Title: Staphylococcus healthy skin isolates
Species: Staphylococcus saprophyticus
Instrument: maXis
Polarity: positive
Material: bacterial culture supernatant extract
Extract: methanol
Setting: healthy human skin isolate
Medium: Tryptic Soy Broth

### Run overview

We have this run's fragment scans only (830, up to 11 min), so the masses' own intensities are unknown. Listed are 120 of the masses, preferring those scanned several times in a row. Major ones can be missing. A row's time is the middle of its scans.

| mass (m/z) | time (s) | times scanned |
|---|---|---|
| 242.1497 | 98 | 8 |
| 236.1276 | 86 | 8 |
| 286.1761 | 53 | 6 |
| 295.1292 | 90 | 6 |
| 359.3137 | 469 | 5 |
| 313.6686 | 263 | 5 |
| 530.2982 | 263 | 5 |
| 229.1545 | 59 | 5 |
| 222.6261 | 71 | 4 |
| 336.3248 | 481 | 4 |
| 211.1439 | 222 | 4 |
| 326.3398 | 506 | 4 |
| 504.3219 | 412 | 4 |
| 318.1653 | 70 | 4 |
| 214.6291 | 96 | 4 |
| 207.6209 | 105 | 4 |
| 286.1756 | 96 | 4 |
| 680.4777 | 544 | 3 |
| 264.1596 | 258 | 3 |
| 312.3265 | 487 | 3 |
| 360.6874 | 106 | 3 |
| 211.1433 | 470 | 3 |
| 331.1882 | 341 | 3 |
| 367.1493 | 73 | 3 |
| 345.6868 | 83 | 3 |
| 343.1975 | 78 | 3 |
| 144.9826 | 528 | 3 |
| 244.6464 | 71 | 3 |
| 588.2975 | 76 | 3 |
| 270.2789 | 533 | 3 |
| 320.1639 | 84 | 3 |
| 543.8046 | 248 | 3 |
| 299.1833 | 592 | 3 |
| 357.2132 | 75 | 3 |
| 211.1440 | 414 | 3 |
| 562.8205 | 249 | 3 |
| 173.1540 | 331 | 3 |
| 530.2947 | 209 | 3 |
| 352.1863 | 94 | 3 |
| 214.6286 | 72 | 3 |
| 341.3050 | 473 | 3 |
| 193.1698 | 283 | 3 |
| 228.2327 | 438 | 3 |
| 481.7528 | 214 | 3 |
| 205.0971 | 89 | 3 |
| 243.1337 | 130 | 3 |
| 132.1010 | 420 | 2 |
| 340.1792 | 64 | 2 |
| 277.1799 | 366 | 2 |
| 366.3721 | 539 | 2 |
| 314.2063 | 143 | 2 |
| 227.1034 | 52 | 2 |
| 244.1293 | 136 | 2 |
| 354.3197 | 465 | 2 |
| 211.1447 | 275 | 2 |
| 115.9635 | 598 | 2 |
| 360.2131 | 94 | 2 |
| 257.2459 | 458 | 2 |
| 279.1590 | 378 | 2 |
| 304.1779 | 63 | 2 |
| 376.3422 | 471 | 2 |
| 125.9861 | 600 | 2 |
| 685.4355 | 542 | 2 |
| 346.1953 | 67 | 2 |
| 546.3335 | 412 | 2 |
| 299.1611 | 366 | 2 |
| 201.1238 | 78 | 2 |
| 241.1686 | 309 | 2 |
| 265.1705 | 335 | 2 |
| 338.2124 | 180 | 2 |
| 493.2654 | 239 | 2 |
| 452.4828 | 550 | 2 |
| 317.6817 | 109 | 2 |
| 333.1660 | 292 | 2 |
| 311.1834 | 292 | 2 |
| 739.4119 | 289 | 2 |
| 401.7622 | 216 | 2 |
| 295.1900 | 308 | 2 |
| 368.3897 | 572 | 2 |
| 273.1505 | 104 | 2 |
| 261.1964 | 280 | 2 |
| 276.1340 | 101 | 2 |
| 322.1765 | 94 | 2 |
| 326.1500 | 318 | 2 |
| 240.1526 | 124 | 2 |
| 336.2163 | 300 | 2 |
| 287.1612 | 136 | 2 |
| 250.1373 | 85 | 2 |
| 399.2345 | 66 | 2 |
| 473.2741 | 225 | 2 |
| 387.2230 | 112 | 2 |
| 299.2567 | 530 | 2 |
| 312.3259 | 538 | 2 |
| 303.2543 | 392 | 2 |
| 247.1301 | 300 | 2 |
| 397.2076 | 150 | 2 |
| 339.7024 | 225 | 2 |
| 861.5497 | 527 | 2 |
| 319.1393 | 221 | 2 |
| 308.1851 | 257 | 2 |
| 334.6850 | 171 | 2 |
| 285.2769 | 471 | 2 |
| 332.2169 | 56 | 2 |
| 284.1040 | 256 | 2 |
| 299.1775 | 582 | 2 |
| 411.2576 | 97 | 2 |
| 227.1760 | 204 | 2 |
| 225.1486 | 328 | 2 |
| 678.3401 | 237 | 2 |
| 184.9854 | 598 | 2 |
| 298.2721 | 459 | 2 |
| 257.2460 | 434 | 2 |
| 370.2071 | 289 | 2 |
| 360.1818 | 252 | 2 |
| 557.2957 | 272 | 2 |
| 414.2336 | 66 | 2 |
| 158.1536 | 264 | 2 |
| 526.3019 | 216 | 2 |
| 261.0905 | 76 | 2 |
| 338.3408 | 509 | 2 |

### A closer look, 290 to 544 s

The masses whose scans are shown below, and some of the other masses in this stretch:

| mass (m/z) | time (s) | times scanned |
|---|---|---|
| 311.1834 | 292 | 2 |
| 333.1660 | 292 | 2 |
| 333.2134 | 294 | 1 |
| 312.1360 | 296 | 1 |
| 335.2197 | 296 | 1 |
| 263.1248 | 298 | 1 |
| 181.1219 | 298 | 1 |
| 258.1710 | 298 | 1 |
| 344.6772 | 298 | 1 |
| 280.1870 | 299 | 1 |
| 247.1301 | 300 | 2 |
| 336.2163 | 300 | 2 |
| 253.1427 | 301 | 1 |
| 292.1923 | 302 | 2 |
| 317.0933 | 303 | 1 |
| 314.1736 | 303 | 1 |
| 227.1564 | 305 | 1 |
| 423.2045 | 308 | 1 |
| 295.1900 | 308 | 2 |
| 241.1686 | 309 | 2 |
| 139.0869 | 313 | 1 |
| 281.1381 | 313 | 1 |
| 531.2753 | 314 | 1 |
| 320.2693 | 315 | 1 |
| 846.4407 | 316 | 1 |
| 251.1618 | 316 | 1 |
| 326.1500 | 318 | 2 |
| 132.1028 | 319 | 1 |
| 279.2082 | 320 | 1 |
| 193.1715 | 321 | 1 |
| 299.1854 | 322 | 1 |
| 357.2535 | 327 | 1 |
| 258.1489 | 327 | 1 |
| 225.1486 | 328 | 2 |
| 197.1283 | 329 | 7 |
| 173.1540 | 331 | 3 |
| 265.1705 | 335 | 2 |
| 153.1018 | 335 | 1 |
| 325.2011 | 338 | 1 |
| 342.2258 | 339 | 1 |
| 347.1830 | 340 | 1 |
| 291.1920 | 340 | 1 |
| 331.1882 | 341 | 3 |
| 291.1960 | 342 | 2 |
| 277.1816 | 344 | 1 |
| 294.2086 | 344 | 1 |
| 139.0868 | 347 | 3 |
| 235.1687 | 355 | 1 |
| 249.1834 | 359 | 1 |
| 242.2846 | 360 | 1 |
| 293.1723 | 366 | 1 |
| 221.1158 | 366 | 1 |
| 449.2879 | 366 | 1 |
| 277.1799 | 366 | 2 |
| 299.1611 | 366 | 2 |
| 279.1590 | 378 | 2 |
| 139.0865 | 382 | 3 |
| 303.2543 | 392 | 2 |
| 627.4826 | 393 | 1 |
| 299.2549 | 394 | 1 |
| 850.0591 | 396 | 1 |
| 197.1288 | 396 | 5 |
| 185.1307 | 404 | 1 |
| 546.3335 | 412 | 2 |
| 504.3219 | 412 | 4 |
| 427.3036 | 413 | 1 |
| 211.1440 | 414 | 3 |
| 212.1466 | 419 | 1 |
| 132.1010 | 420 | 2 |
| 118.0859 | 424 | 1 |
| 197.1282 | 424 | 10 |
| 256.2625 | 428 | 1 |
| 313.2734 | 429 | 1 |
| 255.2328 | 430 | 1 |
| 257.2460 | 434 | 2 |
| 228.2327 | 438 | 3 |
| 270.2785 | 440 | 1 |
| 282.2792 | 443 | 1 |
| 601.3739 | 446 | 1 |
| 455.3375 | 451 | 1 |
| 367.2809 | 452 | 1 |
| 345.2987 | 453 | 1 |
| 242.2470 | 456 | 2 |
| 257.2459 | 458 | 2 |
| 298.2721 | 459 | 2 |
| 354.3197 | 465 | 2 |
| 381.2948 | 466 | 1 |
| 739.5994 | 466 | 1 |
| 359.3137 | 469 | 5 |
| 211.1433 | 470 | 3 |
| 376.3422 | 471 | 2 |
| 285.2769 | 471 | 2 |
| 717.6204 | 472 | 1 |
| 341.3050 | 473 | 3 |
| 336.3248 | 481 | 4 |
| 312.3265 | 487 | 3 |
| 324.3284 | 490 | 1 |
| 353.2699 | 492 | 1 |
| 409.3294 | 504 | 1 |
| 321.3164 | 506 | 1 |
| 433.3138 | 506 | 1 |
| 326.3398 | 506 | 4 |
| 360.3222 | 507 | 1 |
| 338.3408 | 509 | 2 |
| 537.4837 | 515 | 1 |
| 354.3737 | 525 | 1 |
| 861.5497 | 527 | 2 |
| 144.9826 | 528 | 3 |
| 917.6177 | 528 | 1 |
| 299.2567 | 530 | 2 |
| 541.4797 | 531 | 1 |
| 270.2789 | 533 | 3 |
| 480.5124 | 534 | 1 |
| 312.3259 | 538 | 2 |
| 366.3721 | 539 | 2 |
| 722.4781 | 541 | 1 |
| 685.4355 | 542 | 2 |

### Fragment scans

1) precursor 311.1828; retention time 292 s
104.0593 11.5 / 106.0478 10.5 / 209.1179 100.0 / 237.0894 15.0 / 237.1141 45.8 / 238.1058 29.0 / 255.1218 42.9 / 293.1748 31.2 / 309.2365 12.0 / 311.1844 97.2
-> Best ion formula, uncertain: C17H27O5+. This scan alone may not settle the call.
Fragment ions:
311.1844: precursor
293.1748: C17H25O4+ loss of H2O
255.1218: C13H19O5+ loss of C4H8
237.1141: C13H17O4+ loss of C4H10O
209.1179: C12H17O3+ loss of C5H10O2

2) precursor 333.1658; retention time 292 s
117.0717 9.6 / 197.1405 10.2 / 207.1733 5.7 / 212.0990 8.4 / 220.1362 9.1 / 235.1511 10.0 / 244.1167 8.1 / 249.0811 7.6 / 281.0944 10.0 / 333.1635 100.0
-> Best ion formula, uncertain: C17H26NaO5+. Another ion of the same compound would help confirm this.

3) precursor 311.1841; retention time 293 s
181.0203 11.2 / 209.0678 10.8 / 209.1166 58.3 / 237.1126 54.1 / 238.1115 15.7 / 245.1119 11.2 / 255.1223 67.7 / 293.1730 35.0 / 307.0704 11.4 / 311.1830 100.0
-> Ion C17H27O5+, likely [M+H]+ of C17H26O5; structure open. This scan alone may not settle the call.
Fragment ions:
311.1830: precursor
293.1730: C17H25O4+ loss of H2O
255.1223: C13H19O5+ loss of C4H8
237.1126: C13H17O4+ loss of C4H10O
209.1166: C12H17O3+ loss of C5H10O2

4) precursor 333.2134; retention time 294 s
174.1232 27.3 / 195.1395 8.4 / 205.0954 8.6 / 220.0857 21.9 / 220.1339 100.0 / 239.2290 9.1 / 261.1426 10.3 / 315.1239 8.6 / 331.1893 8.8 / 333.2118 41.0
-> Ion formula C19H29N2O3+; adduct and structure open. This scan alone may not settle the call.
Fragment ions:
220.1339: C13H18NO2+ loss of C6H11NO
205.0954: C11H13N2O2+ loss of C8H16O
195.1395: C12H19O2+ loss of C7H10N2O

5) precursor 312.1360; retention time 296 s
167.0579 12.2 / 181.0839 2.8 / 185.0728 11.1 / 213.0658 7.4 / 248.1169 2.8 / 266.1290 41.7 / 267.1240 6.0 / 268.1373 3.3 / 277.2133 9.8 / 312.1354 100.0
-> Ion C17H18N3O3+, likely [M+H]+ of C17H17N3O3; structure open. This scan alone may not settle the call.
Possible structures for C17H17N3O3 [M+H]+ (probability):
CC(C)C(NC(=O)c1nccc2c1[nH]c1ccccc12)C(=O)O (in silico): 7%
CC(C)C(NC(=O)c1cc2c(cn1)[nH]c1ccccc12)C(=O)O: 4%
none of these: 89%
Fragment ions:
312.1354: precursor
266.1290: C16H16N3O+ loss of CH2O2
248.1169: C16H14N3+ loss of CH2O2 + H2O
213.0658: C12H9N2O2+ loss of C5H9NO
185.0728: C11H9N2O+ loss of C6H9NO2

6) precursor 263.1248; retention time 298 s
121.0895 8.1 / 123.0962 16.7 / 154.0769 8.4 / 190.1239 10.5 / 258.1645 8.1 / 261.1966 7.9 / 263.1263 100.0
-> Ion formula C13H20NaO4+; adduct and structure open. Another ion of the same compound would help confirm this.

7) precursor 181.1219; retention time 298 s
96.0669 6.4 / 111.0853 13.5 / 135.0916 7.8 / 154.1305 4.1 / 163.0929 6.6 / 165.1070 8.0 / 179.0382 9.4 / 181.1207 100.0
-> Best ion formula, uncertain: C11H17O2+. This scan alone may not settle the call.

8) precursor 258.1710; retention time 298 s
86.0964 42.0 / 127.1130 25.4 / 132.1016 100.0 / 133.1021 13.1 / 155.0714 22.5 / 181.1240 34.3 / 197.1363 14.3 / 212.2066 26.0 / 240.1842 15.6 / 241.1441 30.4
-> Best ion formula, uncertain: C13H24NO4+. Class: Carboxylic acids and derivatives.
Fragment ions:
241.1441: C13H21O4+ loss of NH3
181.1240: C11H17O2+ loss of C2H7NO2
155.0714: C8H11O3+ loss of C5H13NO
132.1016: C6H14NO2+ loss of C7H10O2
127.1130: C8H15O+ loss of C5H9NO3
86.0964: C5H12N+ loss of C8H12O4

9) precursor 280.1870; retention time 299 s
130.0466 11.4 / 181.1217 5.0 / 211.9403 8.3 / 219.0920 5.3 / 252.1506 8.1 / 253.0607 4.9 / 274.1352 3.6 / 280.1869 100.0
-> Ion formula C14H27NNaO3+; adduct and structure open. Another ion of the same compound would help confirm this.

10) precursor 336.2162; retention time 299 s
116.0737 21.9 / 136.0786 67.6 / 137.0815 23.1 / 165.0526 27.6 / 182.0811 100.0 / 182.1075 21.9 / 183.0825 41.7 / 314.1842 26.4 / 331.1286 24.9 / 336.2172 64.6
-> [M+H]+ of C19H29NO4; best candidate, uncertain: C10:0 N-Acyl Tyrosine, CCCCCCCCCC(=O)NC(Cc1ccc(O)cc1)C(=O)O.

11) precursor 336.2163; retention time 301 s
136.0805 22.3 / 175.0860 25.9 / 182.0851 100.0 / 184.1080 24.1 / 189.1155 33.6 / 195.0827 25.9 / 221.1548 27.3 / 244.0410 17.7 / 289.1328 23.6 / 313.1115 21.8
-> Ion formula C19H30NO4+; adduct and structure open. This scan alone may not settle the call. Much of the strong signal is not assigned to this ion.

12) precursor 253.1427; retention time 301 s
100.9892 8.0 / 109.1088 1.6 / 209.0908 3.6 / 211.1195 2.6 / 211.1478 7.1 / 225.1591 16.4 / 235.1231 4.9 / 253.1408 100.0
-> Ion formula C14H21O4+; adduct and structure open. This scan alone may not settle the call.

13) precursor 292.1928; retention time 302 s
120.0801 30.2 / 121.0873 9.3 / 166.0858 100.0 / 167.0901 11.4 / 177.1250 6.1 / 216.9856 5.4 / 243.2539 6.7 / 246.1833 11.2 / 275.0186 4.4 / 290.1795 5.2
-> Ion C17H26NO3+, likely [M+H]+ of C17H25NO3; structure open. Class: Carboxylic acids and derivatives. This scan alone may not settle the call.
Possible structures for C17H25NO3 [M+H]+ (probability):
Phe-C8:0, CCCCCCCC(=O)NC(Cc1ccccc1)C(=O)O: 15%
none of these: 85%
Fragment ions:
246.1833: C16H24NO+ loss of CH2O2
166.0858: C9H12NO2+ loss of C8H14O
121.0873: C5H13O3+ loss of C12H13N
120.0801: C8H10N+ loss of C9H16O3

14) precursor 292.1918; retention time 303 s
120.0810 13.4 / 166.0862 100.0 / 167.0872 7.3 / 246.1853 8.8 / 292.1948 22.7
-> [M+H]+ of C17H25NO3; best candidate, uncertain: Phe-C8:0, CCCCCCCC(=O)NC(Cc1ccccc1)C(=O)O. Class: Carboxylic acids and derivatives.
Possible structures for C17H25NO3 [M+H]+ (probability):
Phe-C8:0, CCCCCCCC(=O)NC(Cc1ccccc1)C(=O)O: 53%
none of these: 47%
Fragment ions:
246.1853: C16H24NO+ loss of CH2O2
166.0862: C9H12NO2+ loss of C8H14O
120.0810: C8H10N+ loss of C9H16O3

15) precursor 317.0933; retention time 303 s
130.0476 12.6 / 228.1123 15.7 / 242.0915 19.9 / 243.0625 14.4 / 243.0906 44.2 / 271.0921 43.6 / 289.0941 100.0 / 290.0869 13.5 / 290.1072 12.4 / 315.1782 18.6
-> Ion formula C19H13N2O3+; adduct and structure open. This scan alone may not settle the call.

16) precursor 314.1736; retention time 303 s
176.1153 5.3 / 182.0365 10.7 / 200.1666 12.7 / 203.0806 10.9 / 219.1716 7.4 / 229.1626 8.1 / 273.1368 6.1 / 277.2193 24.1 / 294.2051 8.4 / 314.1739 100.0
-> Appears at about the same time as scan 14, and together they fit one molecule, C17H25NO3, as [M+H]+ there and [M+Na]+ here. So this ion is probably C17H25NNaO3+.

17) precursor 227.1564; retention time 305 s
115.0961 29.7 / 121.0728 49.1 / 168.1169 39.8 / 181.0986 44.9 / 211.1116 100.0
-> Best ion formula, uncertain: C15H19N2+. This scan alone may not settle the call.

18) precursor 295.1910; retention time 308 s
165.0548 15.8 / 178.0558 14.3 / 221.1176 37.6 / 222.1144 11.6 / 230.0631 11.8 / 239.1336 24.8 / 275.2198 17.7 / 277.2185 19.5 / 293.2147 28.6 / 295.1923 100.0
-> Ion formula C17H27O4+; adduct and structure open. This scan alone may not settle the call.

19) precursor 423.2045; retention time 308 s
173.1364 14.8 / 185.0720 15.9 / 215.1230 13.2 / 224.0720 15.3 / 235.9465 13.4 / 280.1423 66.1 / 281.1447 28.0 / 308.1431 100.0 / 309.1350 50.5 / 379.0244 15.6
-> Ion C23H27N4O4+, likely [M+H]+ of C23H26N4O4; structure open. Class: Carboxylic acids and derivatives. This scan alone may not settle the call.
Possible structures for C23H26N4O4 [M+H]+ (probability):
CCC(C)C(NC(=O)c1cc2c(cn1)[nH]c1ccccc12)C(=O)N1CCCC1C(=O)O: 15%
CC(C)CC(NC(=O)c1cc2c(cn1)[nH]c1ccccc12)C(=O)N1CCCC1C(=O)O: 12%
none of these: 73%
Fragment ions:
280.1423: C17H18N3O+ loss of C6H9NO3
224.0720: C14H10NO2+ loss of C9H17N3O2
185.0720: C11H9N2O+

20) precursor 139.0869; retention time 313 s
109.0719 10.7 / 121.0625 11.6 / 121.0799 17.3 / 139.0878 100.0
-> Best ion formula, uncertain: C7H11N2O+. This scan alone may not settle the call.

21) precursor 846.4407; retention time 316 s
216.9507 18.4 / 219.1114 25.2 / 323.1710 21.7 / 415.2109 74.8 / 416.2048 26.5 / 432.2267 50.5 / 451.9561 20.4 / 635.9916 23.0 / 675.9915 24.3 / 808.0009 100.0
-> Best ion formula, uncertain: C48H64NO12+. Another ion of the same compound would help confirm this.
Fragment ions:
415.2109: C24H31O6+
323.1710: C14H27O8+

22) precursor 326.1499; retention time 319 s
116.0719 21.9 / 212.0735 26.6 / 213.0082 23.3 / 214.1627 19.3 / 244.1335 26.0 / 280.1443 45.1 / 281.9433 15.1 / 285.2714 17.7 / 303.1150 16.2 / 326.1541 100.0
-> Mass differences fit CH2O2 to 280.1443. Low-mass fragments fit 116.0719 C5H10NO2+. Formula: undetermined. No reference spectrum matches.

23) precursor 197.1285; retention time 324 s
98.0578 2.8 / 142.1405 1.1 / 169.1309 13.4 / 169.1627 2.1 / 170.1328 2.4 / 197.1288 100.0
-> Best ion formula, uncertain: C10H17N2O2+.

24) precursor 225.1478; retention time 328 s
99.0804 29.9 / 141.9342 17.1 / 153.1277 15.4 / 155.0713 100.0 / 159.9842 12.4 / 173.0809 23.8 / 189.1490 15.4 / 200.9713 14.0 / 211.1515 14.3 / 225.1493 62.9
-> Best ion formula, uncertain: C13H21O3+. This scan alone may not settle the call.
Possible structures for C13H20O3 [M+H]+ (probability):
2-(cyclohex-3-en-1-ylmethoxy)ethyl 2-methylprop-2-enoate, C=C(C)C(=O)OCCOCC1CC=CCC1: 10%
none of these: 90%
Fragment ions:
225.1493: precursor
155.0713: C8H11O3+ loss of C5H10
153.1277: C10H17O+ loss of C3H4O2
99.0804: C6H11O+ loss of C7H10O2

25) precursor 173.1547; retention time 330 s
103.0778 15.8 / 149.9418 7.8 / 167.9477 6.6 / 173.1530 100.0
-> Ion formula C10H21O2+; adduct and structure open. This scan alone may not settle the call.

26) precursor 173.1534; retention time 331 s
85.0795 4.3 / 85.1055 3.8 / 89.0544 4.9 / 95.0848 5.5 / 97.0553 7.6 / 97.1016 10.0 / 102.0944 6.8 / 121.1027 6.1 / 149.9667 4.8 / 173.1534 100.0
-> [M+H]+ of C10H20O2; best candidate, uncertain: Terpin, CC1(O)CCC(C(C)(C)O)CC1.

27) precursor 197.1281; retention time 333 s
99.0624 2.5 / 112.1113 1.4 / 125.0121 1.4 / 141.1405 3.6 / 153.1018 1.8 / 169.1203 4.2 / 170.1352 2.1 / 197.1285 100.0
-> Ion formula C10H17N2O2+; adduct and structure open. This scan alone may not settle the call.

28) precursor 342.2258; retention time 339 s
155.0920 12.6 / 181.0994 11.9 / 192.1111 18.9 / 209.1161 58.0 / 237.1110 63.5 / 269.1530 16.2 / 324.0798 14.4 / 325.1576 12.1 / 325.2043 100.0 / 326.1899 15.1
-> Ion C18H32NO5+, likely [M+NH4]+ of C18H28O5; structure open. This scan alone may not settle the call.
Fragment ions:
325.2043: C18H29O5+ loss of NH3
209.1161: C12H17O3+ loss of C6H15NO2
181.0994: C14H13+

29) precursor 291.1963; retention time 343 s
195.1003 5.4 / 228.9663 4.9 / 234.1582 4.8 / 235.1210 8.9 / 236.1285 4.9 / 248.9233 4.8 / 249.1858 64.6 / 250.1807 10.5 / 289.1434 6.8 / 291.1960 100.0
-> Ion formula C18H27O3+; adduct and structure open. This scan alone may not settle the call.
Possible structures for C18H26O3 [M+H]+ (probability):
Octinoxate, CCCCC(CC)COC(=O)C=Cc1ccc(OC)cc1: 12%
COc1cc(C)c(OC(C)=O)c2c1C(C)CCC2C(C)C: 3%
none of these: 85%
Fragment ions:
291.1960: precursor
249.1858: C16H25O2+ loss of C2H2O
195.1003: C11H15O3+ loss of C7H12

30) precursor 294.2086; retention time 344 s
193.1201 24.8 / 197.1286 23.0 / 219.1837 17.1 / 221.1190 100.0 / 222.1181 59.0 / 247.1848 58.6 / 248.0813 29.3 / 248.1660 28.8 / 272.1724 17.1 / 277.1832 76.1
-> Best ion formula, uncertain: C17H28NO3+. This scan alone may not settle the call.

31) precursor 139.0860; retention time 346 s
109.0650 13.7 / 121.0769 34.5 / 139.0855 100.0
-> Ion C7H11N2O+, likely [M+H]+ of C7H10N2O; structure open. This scan alone may not settle the call.
Possible structures for C7H10N2O [M+H]+ (probability):
N-(4-methyl-3-methylidene-4H-pyridin-2-yl)hydroxylamine, C=C1C(NO)=NC=CC1C: 30%
3-hydroxy-2-prop-2-enyl-4H-pyrimidine, C=CCC1=NC=CCN1O: 6%
N-(6-imino-2-methylcyclohexa-1,3-dien-1-yl)hydroxylamine, CC1=C(NO)C(=N)CC=C1: 6%
1-hydroxy-4,6-dimethylpyridin-2-imine, Cc1cc(C)n(O)c(=N)c1: 3%
none of these: 55%
Fragment ions:
139.0855: precursor
121.0769: C7H9N2+ loss of H2O

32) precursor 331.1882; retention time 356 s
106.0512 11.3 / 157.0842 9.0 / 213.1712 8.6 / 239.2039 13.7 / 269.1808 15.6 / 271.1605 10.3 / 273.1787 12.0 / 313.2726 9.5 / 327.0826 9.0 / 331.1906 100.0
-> Ion formula C18H28NaO4+; adduct and structure open. Another ion of the same compound would help confirm this.

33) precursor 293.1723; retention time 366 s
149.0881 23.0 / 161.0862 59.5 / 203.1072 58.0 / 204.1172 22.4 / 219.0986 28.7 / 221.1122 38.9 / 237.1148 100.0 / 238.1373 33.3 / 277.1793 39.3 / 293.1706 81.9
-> Best ion formula, uncertain: C17H25O4+. This scan alone may not settle the call. Much of the strong signal is not assigned to this ion.

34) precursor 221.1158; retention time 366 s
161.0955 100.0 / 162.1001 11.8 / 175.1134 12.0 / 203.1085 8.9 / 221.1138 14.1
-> Ion formula C13H17O3+; adduct and structure open. This scan alone may not settle the call.
Fragment ions:
203.1085: C13H15O2+ loss of H2O
175.1134: C12H15O+ loss of CH2O2
161.0955: C11H13O+ loss of C2H4O2

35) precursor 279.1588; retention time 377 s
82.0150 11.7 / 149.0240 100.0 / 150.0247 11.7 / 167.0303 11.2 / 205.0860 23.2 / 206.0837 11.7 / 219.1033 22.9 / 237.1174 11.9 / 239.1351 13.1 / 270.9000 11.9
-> Ion C16H23O4+, likely [M+H]+ of C16H22O4; structure open. Class: Benzene and substituted derivatives.
Fragment ions:
219.1033: C13H15O3+ loss of C3H8O
205.0860: C12H13O3+ loss of C4H10O
149.0240: C8H5O3+ loss of C8H18O

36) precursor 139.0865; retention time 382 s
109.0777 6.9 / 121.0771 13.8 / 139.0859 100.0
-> Best ion formula, uncertain: C7H11N2O+.
Fragment ions:
139.0859: precursor
121.0771: C7H9N2+ loss of H2O
109.0777: C6H9N2+ loss of CH2O

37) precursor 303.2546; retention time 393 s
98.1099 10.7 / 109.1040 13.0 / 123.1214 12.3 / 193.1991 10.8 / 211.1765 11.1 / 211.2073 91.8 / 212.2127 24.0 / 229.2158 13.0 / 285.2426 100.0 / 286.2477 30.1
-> Tentative: MG 14:0 (C17H34O4, [M+H]+). Compound class: monoacylglycerol.
Fragment ions:
285.2426: C17H33O3+ loss of H2O
229.2158: C14H29O2+ loss of C3H6O2
211.2073: C14H27O+ loss of C3H8O3

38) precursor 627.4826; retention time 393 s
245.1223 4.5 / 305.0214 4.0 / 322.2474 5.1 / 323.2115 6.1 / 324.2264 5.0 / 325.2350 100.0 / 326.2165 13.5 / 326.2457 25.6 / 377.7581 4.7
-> Comes out with scan 37, and together they fit one molecule, C17H34O4, as [M+H]+ there and [2M+Na]+ here. Tentatively the lipid MG 14:0 (C17H34O4, [2M+Na]+). Another ion of the same compound would help confirm this.

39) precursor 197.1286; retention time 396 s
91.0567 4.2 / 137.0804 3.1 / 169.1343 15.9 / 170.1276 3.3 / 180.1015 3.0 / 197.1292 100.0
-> Ion C10H17N2O2+, likely [M+H]+ of C10H16N2O2; structure open.
Fragment ions:
197.1292: precursor
180.1015: C10H14NO2+ loss of NH3
169.1343: C9H17N2O+ loss of CO

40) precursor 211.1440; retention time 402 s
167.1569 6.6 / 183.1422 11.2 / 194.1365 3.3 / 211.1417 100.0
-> Best ion formula, uncertain: C11H19N2O2+. This scan alone may not settle the call.

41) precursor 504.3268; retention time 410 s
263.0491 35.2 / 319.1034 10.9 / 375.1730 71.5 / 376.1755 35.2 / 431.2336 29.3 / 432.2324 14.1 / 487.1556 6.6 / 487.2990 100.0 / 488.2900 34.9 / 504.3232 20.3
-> Best ion formula, uncertain: C29H47NO4P+. Another ion of the same compound would help confirm this.
Fragment ions:
504.3232: precursor
488.2900: C28H43NO4P+ loss of CH4
487.2990: C29H44O4P+ loss of NH3
432.2324: C24H35NO4P+ loss of C5H12
431.2336: C25H36O4P+ loss of C4H11N
375.1730: C21H28O4P+ loss of C8H19N

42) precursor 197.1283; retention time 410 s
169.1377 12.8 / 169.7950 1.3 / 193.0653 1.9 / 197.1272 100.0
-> Best ion formula, uncertain: C10H17N2O2+.

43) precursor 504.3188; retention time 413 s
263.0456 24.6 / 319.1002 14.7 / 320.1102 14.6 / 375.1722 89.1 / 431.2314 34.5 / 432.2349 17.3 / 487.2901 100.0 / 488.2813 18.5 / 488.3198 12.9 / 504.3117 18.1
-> Best ion formula, uncertain: C29H47NO4P+. Another ion of the same compound would help confirm this.

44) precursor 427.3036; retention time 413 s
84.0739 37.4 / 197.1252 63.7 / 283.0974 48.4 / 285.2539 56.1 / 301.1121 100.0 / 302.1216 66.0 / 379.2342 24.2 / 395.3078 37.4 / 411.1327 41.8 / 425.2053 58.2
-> Ion formula C22H44NaO6+; adduct and structure open. Another ion of the same compound would help confirm this. Much of the strong signal is not assigned to this ion.

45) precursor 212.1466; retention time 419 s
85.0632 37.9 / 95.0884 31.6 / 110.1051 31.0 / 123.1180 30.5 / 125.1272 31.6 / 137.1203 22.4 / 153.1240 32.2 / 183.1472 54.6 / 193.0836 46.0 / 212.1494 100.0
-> Best ion formula, uncertain: C11H19N2O2+. What was isolated is the M+1 isotope of that ion.

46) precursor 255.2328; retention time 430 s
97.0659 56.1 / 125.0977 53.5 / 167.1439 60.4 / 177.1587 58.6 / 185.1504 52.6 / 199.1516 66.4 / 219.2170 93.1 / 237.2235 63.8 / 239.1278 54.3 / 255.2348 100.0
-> Ion formula C16H31O2+; adduct and structure open. This scan alone may not settle the call. Much of the strong signal is not assigned to this ion.

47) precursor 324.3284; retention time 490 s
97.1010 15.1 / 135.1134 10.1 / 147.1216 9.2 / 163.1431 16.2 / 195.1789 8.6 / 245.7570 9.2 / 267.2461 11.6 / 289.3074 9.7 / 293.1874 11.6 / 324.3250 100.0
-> Best ion formula, uncertain: C21H42NO+. This scan alone may not settle the call.

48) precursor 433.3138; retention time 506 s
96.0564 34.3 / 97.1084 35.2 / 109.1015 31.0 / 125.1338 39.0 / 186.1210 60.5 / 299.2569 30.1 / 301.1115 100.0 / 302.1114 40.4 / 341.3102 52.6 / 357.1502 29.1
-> Low-mass fragments fit 125.1338 C9H17+, 109.1015 C8H13+. Formula: undetermined. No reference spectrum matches.

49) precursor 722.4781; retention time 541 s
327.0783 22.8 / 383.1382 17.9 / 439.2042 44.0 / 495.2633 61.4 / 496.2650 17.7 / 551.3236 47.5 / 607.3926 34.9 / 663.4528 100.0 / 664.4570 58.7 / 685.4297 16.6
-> Best ion formula, uncertain: C44H69NO5P+.
Fragment ions:
663.4528: C42H64O4P+ loss of C2H5NO
607.3926: C38H56O4P+ loss of C6H13NO
551.3236: C34H48O4P+ loss of C10H21NO
495.2633: C30H40O4P+
439.2042: C26H32O4P+

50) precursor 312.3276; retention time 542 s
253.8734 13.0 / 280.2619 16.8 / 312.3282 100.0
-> Best ion formula, uncertain: C20H42NO+. This scan alone may not settle the call.

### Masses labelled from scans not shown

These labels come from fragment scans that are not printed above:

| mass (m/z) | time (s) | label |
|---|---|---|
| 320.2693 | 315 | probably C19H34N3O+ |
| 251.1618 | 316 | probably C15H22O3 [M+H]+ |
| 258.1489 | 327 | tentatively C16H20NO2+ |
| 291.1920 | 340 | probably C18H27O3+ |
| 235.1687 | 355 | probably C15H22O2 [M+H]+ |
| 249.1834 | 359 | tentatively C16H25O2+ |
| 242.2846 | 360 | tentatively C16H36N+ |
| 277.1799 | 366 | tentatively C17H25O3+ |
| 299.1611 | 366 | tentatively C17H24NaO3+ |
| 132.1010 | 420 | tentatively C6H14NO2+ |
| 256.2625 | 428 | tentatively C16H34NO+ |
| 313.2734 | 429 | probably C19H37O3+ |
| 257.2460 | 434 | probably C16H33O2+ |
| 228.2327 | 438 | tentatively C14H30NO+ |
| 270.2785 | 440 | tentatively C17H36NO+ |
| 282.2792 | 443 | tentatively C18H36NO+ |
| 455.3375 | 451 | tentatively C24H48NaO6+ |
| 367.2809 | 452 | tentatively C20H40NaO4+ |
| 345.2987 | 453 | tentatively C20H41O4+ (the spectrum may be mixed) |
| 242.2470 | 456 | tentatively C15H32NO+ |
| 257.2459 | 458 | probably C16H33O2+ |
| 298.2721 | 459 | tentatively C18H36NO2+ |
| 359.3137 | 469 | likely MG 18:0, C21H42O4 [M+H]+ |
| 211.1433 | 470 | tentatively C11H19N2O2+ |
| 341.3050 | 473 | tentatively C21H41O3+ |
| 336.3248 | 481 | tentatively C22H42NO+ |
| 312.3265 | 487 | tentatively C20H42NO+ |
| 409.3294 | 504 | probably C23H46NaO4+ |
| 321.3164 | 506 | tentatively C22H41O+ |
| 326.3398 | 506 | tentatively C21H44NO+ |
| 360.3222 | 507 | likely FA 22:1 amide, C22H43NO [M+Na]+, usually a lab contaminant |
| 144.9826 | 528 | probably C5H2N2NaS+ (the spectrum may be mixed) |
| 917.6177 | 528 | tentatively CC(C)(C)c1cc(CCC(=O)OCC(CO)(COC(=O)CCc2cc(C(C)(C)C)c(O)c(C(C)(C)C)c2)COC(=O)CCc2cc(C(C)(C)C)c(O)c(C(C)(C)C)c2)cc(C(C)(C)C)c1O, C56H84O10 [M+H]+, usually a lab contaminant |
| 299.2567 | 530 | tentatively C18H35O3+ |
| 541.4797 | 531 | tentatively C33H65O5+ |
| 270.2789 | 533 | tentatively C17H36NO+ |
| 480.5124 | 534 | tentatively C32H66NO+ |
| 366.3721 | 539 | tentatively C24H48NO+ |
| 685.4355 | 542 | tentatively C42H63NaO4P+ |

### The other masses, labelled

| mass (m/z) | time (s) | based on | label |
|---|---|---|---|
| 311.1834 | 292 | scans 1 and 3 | probably C17H26O5 [M+H]+ |
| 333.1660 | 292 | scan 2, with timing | probably [M+Na]+ of the molecule that gives 311.1834 (C17H26O5) |
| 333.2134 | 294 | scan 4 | probably C19H29N2O3+ |
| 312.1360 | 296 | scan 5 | probably C17H17N3O3 [M+H]+ |
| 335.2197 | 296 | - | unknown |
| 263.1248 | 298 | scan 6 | probably C13H20NaO4+ |
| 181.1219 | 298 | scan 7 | tentatively C11H17O2+ |
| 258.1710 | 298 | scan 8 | tentatively C13H24NO4+ |
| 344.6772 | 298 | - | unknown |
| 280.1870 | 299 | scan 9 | probably C14H27NNaO3+ |
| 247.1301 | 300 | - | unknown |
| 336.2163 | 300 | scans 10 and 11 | tentatively C10:0 N-Acyl Tyrosine, C19H29NO4 [M+H]+ |
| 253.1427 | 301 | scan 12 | probably C14H21O4+ |
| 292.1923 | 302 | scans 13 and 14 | tentatively Phe-C8:0, C17H25NO3 [M+H]+ |
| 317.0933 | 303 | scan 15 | probably C19H13N2O3+ |
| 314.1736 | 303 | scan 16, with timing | probably [M+Na]+ of the molecule that gives 292.1923 (tentatively Phe-C8:0) |
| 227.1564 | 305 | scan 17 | tentatively C15H19N2+ |
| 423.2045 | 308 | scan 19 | probably C23H26N4O4 [M+H]+ |
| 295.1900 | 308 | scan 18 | probably C17H27O4+ |
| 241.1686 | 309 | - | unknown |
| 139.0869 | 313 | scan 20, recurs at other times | tentatively C7H11N2O+ (perhaps background, or a peak's tail) |
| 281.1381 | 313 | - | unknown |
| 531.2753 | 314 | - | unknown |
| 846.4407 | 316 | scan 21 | tentatively C48H64NO12+ |
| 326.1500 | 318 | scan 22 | unknown |
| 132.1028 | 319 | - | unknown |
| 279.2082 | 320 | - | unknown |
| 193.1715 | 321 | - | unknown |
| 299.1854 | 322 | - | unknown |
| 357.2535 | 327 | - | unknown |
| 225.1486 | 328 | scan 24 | tentatively C13H21O3+ |
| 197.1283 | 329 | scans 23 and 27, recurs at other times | tentatively C10H17N2O2+ (perhaps background, or a peak's tail) |
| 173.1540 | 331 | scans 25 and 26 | tentatively Terpin, C10H20O2 [M+H]+ |
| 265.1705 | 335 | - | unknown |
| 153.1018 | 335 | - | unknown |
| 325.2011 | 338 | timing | probably [M+H]+ of the molecule that gives 342.2258 (C18H28O5) |
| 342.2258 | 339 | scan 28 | probably C18H28O5 [M+NH4]+ |
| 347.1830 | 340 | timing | probably [M+Na]+ of the molecule that gives 342.2258 (C18H28O5) |
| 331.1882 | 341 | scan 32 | probably C18H28NaO4+ |
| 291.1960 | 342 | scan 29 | probably C18H27O3+ |
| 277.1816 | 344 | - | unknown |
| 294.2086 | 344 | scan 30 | tentatively C17H28NO3+ |
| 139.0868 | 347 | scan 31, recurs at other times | probably C7H10N2O [M+H]+ (perhaps background, or a peak's tail) |
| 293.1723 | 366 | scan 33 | tentatively C17H25O4+ (the spectrum may be mixed) |
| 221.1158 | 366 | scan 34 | probably C13H17O3+ |
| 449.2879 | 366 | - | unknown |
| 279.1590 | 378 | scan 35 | probably C16H22O4 [M+H]+ |
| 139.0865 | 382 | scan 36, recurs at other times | tentatively C7H11N2O+ (perhaps background, or a peak's tail) |
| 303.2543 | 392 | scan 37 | tentatively MG 14:0 or an isomer, C17H34O4 [M+H]+ |
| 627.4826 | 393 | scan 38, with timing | probably [2M+Na]+ of the molecule that gives 303.2543 (tentatively MG 14:0 or an isomer) |
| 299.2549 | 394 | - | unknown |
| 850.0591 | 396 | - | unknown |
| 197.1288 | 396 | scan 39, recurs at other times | probably C10H16N2O2 [M+H]+ (perhaps background, or a peak's tail) |
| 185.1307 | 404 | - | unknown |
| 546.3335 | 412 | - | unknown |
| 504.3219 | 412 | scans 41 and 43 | tentatively C29H47NO4P+ |
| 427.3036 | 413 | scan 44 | probably C22H44NaO6+ (the spectrum may be mixed) |
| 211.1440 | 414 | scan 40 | tentatively C11H19N2O2+ |
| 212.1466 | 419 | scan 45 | perhaps an isotope peak of C11H19N2O2+ |
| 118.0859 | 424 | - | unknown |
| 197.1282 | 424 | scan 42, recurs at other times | tentatively C10H17N2O2+ (perhaps background, or a peak's tail) |
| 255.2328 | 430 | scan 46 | probably C16H31O2+ (the spectrum may be mixed) |
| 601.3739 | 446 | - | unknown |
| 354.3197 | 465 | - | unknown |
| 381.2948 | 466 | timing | probably [M+Na]+ of the molecule that gives 359.3137 (likely MG 18:0) |
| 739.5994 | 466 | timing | probably [2M+Na]+ of the molecule that gives 359.3137 (likely MG 18:0) |
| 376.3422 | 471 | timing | probably [M+NH4]+ of the molecule that gives 359.3137 (likely MG 18:0) |
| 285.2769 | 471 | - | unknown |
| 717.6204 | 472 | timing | probably [2M+H]+ of the molecule that gives 359.3137 (likely MG 18:0) |
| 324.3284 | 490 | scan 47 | tentatively C21H42NO+ |
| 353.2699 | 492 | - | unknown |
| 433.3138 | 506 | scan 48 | unknown |
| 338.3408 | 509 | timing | probably [M+H]+ of the molecule that gives 360.3222 (likely FA 22:1 amide), usually a lab contaminant |
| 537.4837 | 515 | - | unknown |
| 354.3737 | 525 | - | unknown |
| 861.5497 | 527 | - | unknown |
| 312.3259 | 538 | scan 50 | tentatively C20H42NO+ |
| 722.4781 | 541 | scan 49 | tentatively C44H69NO5P+ |

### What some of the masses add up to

- At 292 s, 2 masses probably come from one molecule, C17H26O5: 311.1834 [M+H]+ and 333.1660 [M+Na]+.
- At 302 s, 2 masses probably come from one molecule, tentatively Phe-C8:0 (C17H25NO3): 292.1923 [M+H]+ and 314.1736 [M+Na]+.
- At 339 s, 3 masses probably come from one molecule, C18H28O5: 342.2258 [M+NH4]+, 325.2011 [M+H]+ and 347.1830 [M+Na]+.
- At 392 s, 2 masses probably come from one molecule, tentatively MG 14:0 or an isomer (C17H34O4): 303.2543 [M+H]+ and 627.4826 [2M+Na]+.
- At 469 s, 5 masses probably come from one molecule, likely MG 18:0 (C21H42O4): 359.3137 [M+H]+, 381.2948 [M+Na]+, 376.3422 [M+NH4]+, 717.6204 [2M+H]+ and 739.5994 [2M+Na]+.
- At 507 s, 2 masses probably come from one molecule, likely FA 22:1 amide (C22H43NO), usually a lab contaminant: 360.3222 [M+Na]+ and 338.3408 [M+H]+.